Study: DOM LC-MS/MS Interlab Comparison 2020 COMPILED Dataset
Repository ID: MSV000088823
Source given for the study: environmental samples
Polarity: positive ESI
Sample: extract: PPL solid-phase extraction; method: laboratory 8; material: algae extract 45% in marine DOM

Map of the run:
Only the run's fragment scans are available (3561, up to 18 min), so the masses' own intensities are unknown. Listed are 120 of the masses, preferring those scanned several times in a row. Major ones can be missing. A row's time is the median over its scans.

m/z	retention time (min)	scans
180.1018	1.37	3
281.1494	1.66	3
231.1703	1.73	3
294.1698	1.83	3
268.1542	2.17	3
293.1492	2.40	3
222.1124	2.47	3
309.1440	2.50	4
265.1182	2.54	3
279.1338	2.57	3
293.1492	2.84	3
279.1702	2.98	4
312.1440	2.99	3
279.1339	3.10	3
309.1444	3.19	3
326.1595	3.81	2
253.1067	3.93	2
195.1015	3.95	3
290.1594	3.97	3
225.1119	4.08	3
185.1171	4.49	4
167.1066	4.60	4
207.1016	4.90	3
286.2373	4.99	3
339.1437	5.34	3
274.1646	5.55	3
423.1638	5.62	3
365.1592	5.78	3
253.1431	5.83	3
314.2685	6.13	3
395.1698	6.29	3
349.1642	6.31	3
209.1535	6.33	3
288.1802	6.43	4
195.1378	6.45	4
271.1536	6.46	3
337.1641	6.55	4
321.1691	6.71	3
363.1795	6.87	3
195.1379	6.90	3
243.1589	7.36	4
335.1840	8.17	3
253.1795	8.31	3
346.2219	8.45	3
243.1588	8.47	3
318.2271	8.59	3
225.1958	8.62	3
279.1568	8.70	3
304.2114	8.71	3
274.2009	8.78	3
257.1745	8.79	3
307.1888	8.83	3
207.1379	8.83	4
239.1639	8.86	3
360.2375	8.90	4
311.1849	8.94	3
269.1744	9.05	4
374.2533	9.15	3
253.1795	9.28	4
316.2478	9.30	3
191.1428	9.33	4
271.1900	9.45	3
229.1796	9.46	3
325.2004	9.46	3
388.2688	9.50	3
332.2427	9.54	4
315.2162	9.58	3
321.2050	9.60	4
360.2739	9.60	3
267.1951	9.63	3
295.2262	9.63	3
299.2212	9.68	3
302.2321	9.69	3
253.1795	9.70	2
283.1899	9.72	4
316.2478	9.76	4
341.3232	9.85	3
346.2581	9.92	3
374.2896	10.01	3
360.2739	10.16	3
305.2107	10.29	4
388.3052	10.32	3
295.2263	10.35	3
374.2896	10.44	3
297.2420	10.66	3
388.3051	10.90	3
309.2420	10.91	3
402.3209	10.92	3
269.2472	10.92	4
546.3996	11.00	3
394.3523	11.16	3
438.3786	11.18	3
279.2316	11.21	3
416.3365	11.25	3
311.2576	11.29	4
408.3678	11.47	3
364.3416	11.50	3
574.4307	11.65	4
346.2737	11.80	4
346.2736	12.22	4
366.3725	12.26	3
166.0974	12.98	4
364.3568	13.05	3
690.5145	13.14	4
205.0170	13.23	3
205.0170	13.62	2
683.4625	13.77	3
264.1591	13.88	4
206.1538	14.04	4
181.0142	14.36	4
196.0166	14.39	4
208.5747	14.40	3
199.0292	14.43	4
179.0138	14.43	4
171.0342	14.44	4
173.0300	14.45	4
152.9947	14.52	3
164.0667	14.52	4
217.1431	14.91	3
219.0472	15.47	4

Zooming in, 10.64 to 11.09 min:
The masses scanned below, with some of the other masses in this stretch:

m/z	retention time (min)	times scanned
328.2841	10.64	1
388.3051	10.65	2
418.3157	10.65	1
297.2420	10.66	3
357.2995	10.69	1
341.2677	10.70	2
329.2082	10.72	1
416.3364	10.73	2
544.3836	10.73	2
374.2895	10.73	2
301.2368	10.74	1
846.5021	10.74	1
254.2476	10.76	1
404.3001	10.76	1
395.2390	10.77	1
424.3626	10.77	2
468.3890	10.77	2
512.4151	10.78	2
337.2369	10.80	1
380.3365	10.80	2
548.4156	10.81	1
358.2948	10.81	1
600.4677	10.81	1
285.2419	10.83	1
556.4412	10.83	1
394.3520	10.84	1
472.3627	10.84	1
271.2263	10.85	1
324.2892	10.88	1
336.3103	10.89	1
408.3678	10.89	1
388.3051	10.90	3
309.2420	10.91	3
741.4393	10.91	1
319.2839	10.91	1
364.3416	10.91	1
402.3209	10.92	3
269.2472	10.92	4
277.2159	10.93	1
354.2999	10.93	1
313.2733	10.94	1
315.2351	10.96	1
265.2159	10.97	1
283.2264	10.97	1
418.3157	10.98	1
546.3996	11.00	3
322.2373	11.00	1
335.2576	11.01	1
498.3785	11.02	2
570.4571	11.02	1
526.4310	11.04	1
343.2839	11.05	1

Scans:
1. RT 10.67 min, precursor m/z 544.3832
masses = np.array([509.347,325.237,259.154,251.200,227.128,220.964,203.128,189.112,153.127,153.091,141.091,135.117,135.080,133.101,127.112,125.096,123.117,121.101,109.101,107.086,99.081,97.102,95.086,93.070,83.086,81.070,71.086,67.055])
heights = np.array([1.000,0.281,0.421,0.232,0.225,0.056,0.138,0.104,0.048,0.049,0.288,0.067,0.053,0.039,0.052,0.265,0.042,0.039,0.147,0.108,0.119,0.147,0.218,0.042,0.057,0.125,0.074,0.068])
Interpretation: Ion C29H54NO8+, likely [M+NH4]+ of C29H50O8; structure open. Estimated probability 0.98.

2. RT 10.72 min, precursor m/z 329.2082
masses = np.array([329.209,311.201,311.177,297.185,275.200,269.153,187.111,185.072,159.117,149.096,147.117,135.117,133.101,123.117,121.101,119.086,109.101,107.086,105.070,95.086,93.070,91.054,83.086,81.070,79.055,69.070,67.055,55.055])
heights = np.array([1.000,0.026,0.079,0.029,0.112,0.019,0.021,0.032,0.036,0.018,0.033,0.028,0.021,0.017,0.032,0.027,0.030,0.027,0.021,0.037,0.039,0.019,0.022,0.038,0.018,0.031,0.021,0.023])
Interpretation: Composition C19H30NaO3+; not identified further. This ion alone may not settle the call. Estimated probability 0.97.

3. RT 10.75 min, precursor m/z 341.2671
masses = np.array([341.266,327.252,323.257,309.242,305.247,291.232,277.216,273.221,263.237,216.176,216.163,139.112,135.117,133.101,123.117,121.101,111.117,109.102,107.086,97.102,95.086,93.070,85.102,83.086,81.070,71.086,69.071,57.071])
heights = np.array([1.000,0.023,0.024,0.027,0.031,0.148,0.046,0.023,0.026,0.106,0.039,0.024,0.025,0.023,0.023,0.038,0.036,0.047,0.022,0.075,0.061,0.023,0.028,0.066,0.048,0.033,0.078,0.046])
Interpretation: Precursor loses H2O to 323.257, CH4O to 309.242, 2 H2O to 305.247. Low-mass fragments fit 109.102 C8H13+, 97.102 C7H13+, 95.086 C7H11+, 83.086 C6H11+, 81.070 C6H9+. No confident formula. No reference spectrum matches.

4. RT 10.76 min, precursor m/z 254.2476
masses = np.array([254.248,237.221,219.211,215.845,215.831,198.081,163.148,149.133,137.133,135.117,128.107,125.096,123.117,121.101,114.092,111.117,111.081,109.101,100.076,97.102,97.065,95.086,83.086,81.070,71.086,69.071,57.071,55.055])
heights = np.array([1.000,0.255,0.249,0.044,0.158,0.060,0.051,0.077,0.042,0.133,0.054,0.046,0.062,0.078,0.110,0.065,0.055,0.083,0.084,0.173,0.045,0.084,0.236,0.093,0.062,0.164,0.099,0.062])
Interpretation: Precursor loses NH3 to 237.221, H2O + NH3 to 219.211. Assigned product ions: 237.221 C16H29O+, 219.211 C16H27+, 83.086 C6H11+. Ion C16H32NO+, likely [M+H]+ of C16H31NO; structure open. Estimated probability 0.75.

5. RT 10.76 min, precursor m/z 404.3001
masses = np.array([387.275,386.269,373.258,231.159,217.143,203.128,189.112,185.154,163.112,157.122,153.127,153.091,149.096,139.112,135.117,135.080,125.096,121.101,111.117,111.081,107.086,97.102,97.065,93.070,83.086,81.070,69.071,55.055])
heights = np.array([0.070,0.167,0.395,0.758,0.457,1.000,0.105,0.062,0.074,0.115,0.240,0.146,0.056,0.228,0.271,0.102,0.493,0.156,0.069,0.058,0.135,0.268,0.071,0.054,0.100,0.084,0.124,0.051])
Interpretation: Ion C21H42NO6+, likely [M+NH4]+ of C21H38O6; structure open. Estimated probability 0.96. Likely class: Fatty Acyls.

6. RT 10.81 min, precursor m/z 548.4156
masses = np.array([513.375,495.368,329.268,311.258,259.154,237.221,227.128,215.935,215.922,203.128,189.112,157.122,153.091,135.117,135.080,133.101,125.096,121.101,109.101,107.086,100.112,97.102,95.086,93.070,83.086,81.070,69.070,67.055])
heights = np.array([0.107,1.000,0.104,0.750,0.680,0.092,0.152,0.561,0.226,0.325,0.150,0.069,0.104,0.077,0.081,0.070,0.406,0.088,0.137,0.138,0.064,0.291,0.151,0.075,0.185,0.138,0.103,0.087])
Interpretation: Assigned ions: 495.368 C29H51O6+, 311.258 C19H35O3+, 259.154 C13H23O5+, 125.096 C8H13O+. Ion C29H58NO8+, likely [M+NH4]+ of C29H54O8; structure open. Estimated probability 1.00.

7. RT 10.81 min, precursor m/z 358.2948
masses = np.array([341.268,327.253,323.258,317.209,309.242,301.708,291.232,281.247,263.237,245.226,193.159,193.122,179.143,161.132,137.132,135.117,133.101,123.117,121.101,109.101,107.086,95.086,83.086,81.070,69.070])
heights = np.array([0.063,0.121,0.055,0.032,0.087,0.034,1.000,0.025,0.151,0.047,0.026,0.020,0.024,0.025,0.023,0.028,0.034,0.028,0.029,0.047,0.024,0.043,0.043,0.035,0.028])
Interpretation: Fragments: 341.268 C20H37O4+, 327.253 C19H35O4+, 323.258 C20H35O3+, 309.242 C19H33O3+, 291.232 C19H31O2+, 263.237 C18H31O+. Composition C20H40NO4+; not identified further. Estimated probability 1.00.

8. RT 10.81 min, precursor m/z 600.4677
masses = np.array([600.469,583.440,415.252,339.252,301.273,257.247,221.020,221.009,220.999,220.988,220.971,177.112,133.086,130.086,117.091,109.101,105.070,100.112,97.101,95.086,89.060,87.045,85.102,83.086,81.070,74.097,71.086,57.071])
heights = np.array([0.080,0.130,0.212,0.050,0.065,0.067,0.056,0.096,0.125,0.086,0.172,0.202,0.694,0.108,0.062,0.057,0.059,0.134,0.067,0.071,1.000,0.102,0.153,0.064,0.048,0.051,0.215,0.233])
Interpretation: Composition C30H66NO10+; not identified further. Estimated probability 1.00.

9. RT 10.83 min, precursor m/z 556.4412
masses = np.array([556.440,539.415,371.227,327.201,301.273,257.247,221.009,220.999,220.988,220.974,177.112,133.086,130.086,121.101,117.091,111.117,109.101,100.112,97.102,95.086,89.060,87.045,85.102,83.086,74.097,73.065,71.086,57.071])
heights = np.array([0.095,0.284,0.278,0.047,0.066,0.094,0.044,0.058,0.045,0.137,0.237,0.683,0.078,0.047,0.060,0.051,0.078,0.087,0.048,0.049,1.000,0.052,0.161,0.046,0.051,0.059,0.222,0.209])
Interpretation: Assigned product ions: 539.415 C28H59O9+, 133.086 C6H13O3+, 89.060 C4H9O2+. Composition C28H62NO9+; not identified further. Estimated probability 1.00. Likely class: Organooxygen compounds.

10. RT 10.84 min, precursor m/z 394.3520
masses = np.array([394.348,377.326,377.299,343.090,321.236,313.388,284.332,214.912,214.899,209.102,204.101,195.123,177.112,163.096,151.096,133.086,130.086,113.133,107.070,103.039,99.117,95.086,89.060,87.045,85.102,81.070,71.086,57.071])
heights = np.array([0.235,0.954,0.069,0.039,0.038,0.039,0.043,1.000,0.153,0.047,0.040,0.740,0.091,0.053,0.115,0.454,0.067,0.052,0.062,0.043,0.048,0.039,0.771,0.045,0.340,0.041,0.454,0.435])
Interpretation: Precursor loses NH3 to 377.326. Assigned product ions: 377.326 C21H45O5+, 195.123 C8H19O5+, 71.086 C5H11+. Ion C21H48NO5+, likely [M+NH4]+ of C21H44O5; structure open. Estimated probability 0.92. Likely class: Organooxygen compounds.
Chance of each structure for C21H44O5 [M+NH4]+:
  0.49 2-[2-[2-(2-tridecoxyethoxy)ethoxy]ethoxy]ethanol, CCCCCCCCCCCCCOCCOCCOCCOCCO
  0.06 2-[2-[2-[2-(11-methyldodecoxy)ethoxy]ethoxy]ethoxy]ethanol, CC(C)CCCCCCCCCCOCCOCCOCCOCCO
  0.45 not listed

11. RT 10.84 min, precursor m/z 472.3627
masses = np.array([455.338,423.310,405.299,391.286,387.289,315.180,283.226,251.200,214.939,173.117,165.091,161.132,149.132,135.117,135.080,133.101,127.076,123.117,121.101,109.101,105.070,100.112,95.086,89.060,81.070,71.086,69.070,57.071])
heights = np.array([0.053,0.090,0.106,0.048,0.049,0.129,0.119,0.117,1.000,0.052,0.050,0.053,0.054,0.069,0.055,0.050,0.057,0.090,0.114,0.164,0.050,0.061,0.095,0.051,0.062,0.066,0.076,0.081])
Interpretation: Fragment formulas: 283.226 C17H31O3+, 251.200 C16H27O2+, 121.101 C9H13+, 109.101 C8H13+. Ion C26H50NO6+, likely [M+NH4]+ of C26H46O6; structure open. Some main peaks are unassigned, so the spectrum may be mixed.

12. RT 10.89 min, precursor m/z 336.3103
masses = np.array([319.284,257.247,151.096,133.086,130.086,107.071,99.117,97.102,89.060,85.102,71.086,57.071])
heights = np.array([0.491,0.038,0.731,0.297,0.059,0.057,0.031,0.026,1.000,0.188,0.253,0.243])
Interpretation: Precursor loses NH3 to 319.284. Fragments: 319.284 C18H39O4+, 151.096 C6H15O4+. [M+NH4]+ of C18H38O4; probably Triethylene Glycol Monododecyl Ether, CCCCCCCCCCCCOCCOCCOCCO or a near isomer. Estimated probability 0.71. Likely class: Organooxygen compounds.

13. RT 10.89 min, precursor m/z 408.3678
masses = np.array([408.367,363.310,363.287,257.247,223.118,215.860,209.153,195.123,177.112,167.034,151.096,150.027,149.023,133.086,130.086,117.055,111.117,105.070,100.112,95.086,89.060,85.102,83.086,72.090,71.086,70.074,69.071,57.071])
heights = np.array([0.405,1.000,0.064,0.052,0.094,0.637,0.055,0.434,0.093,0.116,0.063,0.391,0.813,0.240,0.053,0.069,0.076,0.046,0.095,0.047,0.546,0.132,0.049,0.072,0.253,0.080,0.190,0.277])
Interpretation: Precursor loses C2H7N to 363.310. [M+NH4]+ of C22H46O5; a weak lead is 2-[2-[2-(2-tetradecoxyethoxy)ethoxy]ethoxy]ethanol, CCCCCCCCCCCCCCOCCOCCOCCOCCO or something close to it. Estimated probability 0.50.
Chance of each structure for C22H46O5 [M+NH4]+:
  0.31 2-[2-[2-(2-tetradecoxyethoxy)ethoxy]ethoxy]ethanol, CCCCCCCCCCCCCCOCCOCCOCCOCCO
  0.69 not listed

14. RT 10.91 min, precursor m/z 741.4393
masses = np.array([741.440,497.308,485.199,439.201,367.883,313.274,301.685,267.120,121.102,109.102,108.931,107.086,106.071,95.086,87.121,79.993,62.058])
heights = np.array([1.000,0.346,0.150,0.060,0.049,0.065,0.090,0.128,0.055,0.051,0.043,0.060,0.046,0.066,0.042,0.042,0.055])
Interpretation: Ion C37H66NaO13+, likely [M+Na]+ of C37H66O13; structure open. This scan alone may not settle the call. Estimated probability 0.76.

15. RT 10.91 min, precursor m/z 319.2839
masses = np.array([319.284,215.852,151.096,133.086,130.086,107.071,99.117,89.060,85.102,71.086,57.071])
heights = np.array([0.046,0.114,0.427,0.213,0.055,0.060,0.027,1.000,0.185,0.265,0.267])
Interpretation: Appears at about the same time as scan 12, and together they fit one molecule, C18H38O4, as [M+NH4]+ there and [M+H]+ here. Putatively Triethylene Glycol Monododecyl Ether (C18H38O4, [M+H]+): CCCCCCCCCCCCOCCOCCOCCO Chain, branch and double-bond positions are not determined.

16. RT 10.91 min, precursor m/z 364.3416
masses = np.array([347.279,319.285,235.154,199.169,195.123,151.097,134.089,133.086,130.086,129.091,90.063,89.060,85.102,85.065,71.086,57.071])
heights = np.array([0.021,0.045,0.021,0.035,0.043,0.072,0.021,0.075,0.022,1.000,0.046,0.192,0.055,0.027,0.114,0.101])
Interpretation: Ion C20H46NO4+, likely [M+NH4]+ of C20H42O4; structure open. Estimated probability 0.79. Likely class: Organooxygen compounds.
Chance of each structure for C20H42O4 [M+NH4]+:
  0.45 2-[2-(2-tetradecoxyethoxy)ethoxy]ethanol, CCCCCCCCCCCCCCOCCOCCOCCO
  0.55 not listed

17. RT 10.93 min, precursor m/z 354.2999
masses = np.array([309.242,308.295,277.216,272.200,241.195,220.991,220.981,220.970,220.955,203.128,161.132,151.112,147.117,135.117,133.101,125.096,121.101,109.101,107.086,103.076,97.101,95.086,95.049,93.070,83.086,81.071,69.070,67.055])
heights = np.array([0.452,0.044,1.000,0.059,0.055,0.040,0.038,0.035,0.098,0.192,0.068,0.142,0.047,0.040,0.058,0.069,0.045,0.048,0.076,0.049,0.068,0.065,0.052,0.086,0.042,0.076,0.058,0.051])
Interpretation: Precursor loses C2H7N to 309.242. Fragment formulas: 309.242 C19H33O3+, 277.216 C18H29O2+, 151.112 C10H15O+, 107.086 C8H11+, 93.070 C7H9+, 81.071 C6H9+. Tentatively the lipid FA 21:3;O (C21H36O3, [M+NH4]+). Estimated probability 0.60.

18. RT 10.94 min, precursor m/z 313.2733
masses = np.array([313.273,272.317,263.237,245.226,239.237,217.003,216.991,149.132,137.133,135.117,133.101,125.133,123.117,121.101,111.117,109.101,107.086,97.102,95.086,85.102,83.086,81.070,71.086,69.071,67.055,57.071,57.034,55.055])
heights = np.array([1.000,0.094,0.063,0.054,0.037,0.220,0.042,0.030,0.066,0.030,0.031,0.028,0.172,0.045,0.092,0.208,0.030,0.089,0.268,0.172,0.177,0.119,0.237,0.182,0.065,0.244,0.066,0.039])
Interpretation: Assigned product ions: 109.101 C8H13+, 95.086 C7H11+, 83.086 C6H11+, 71.086 C5H11+, 69.071 C5H9+, 57.071 C4H9+. Likely the lipid MG 16:0 (C19H38O4, [M+H-H2O]+). Estimated probability 0.80.

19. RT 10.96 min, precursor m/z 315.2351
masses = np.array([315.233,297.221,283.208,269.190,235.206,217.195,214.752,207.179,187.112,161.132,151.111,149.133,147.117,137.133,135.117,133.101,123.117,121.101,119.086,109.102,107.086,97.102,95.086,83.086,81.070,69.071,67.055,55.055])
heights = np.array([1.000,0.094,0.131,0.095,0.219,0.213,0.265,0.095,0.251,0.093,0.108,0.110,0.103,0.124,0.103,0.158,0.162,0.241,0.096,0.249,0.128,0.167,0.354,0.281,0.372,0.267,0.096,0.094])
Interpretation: Low-mass fragments fit 109.102 C8H13+, 97.102 C7H13+, 95.086 C7H11+, 83.086 C6H11+, 81.070 C6H9+. No confident formula. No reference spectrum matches.

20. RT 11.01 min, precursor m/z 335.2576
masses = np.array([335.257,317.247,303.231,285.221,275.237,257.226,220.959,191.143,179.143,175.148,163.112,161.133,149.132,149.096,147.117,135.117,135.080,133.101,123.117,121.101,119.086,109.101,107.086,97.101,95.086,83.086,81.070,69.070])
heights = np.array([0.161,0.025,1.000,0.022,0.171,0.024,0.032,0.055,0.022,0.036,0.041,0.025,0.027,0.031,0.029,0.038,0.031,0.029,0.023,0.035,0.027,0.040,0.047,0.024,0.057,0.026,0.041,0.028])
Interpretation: Precursor loses CH4O to 303.231, C2H4O2 to 275.237. Fragments: 303.231 C20H31O2+, 275.237 C19H31O+, 191.143 C13H19O+, 95.086 C7H11+. Ion C21H35O3+, likely [M+H]+ of C21H34O3; structure open. Estimated probability 0.89.

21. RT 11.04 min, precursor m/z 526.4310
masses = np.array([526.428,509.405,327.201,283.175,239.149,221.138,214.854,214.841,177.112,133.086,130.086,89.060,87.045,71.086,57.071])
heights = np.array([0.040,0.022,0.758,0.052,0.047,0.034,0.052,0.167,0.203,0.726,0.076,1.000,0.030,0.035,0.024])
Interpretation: Ion C27H60NO8+, likely [M+NH4]+ of C27H56O8; structure open. Estimated probability 0.83.
Chance of each structure for C27H56O8 [M+NH4]+:
  0.15 CCCCCCCCCCCCCOCCOCCOCCOCCOCCOCCOCCO
  0.06 CC(C)CCCCCCCCCCOCCOCCOCCOCCOCCOCCOCCO
  0.79 not listed

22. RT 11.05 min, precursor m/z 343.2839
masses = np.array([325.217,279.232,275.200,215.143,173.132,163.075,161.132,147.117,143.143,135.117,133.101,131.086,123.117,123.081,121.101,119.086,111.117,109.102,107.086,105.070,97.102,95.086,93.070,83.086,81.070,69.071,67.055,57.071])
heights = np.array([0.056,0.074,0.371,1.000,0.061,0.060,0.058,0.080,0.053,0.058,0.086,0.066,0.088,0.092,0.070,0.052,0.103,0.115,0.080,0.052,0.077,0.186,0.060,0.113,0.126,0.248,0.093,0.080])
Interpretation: Ion C20H39O4+, likely [M+H]+ of C20H38O4; structure open. Some main peaks are unassigned, so the spectrum may be mixed.

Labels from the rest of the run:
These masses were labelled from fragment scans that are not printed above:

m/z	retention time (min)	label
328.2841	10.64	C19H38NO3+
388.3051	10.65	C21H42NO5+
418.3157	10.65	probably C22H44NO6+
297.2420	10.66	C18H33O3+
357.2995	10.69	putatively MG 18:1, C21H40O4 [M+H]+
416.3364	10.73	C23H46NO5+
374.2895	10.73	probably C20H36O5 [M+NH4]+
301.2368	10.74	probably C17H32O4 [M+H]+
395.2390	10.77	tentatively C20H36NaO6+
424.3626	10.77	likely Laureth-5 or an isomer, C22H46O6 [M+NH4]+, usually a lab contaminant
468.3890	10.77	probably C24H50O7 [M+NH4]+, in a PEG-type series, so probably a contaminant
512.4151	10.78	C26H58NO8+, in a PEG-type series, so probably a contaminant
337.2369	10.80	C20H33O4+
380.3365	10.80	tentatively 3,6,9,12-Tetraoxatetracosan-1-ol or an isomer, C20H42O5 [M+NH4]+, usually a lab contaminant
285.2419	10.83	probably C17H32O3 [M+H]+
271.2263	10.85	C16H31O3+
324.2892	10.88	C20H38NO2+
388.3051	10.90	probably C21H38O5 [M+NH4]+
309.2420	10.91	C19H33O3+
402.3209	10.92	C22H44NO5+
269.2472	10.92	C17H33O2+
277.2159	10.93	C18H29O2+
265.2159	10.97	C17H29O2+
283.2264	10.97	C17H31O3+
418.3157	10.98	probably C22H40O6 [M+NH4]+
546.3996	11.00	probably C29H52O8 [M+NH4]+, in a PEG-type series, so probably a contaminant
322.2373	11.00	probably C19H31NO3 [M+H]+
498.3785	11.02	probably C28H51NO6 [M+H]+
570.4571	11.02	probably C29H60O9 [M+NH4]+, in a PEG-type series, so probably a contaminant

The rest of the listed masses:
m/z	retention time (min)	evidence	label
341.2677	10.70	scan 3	unlabelled
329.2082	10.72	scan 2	probably C19H30NaO3+
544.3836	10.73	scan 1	probably C29H50O8 [M+NH4]+
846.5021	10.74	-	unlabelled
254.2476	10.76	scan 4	probably C16H31NO [M+H]+
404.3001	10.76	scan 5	probably C21H38O6 [M+NH4]+
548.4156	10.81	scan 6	probably C29H54O8 [M+NH4]+
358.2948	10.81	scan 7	C20H40NO4+
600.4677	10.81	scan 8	C30H66NO10+, in a PEG-type series, so probably a contaminant
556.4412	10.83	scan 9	C28H62NO9+, in a PEG-type series, so probably a contaminant
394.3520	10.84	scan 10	probably C21H44O5 [M+NH4]+, in a PEG-type series, so probably a contaminant
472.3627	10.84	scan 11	probably C26H46O6 [M+NH4]+ (the spectrum may be mixed)
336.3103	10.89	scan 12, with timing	probably [M+NH4]+ of the molecule that gives 319.2839 (putatively Triethylene Glycol Monododecyl Ether or an isomer), usually a lab contaminant
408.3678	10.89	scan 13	tentatively 2-[2-[2-(2-tetradecoxyethoxy)ethoxy]ethoxy]ethanol or an isomer, C22H46O5 [M+NH4]+, usually a lab contaminant
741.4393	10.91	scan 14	probably C37H66O13 [M+Na]+
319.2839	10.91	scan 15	putatively Triethylene Glycol Monododecyl Ether or an isomer, C18H38O4 [M+H]+, usually a lab contaminant
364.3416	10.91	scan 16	probably C20H42O4 [M+NH4]+, in a PEG-type series, so probably a contaminant
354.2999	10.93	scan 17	tentatively FA 21:3;O, C21H36O3 [M+NH4]+
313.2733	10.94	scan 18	likely MG 16:0, C19H38O4 [M+H-H2O]+
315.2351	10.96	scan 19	unlabelled
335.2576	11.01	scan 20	probably C21H34O3 [M+H]+
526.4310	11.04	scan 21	probably C27H56O8 [M+NH4]+, in a PEG-type series, so probably a contaminant
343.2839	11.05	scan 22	probably C20H38O4 [M+H]+ (the spectrum may be mixed)

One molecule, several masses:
- At 10.91 min, 2 masses probably come from one molecule, putatively Triethylene Glycol Monododecyl Ether or an isomer (C18H38O4), usually a lab contaminant: 319.2839 [M+H]+ and 336.3103 [M+NH4]+.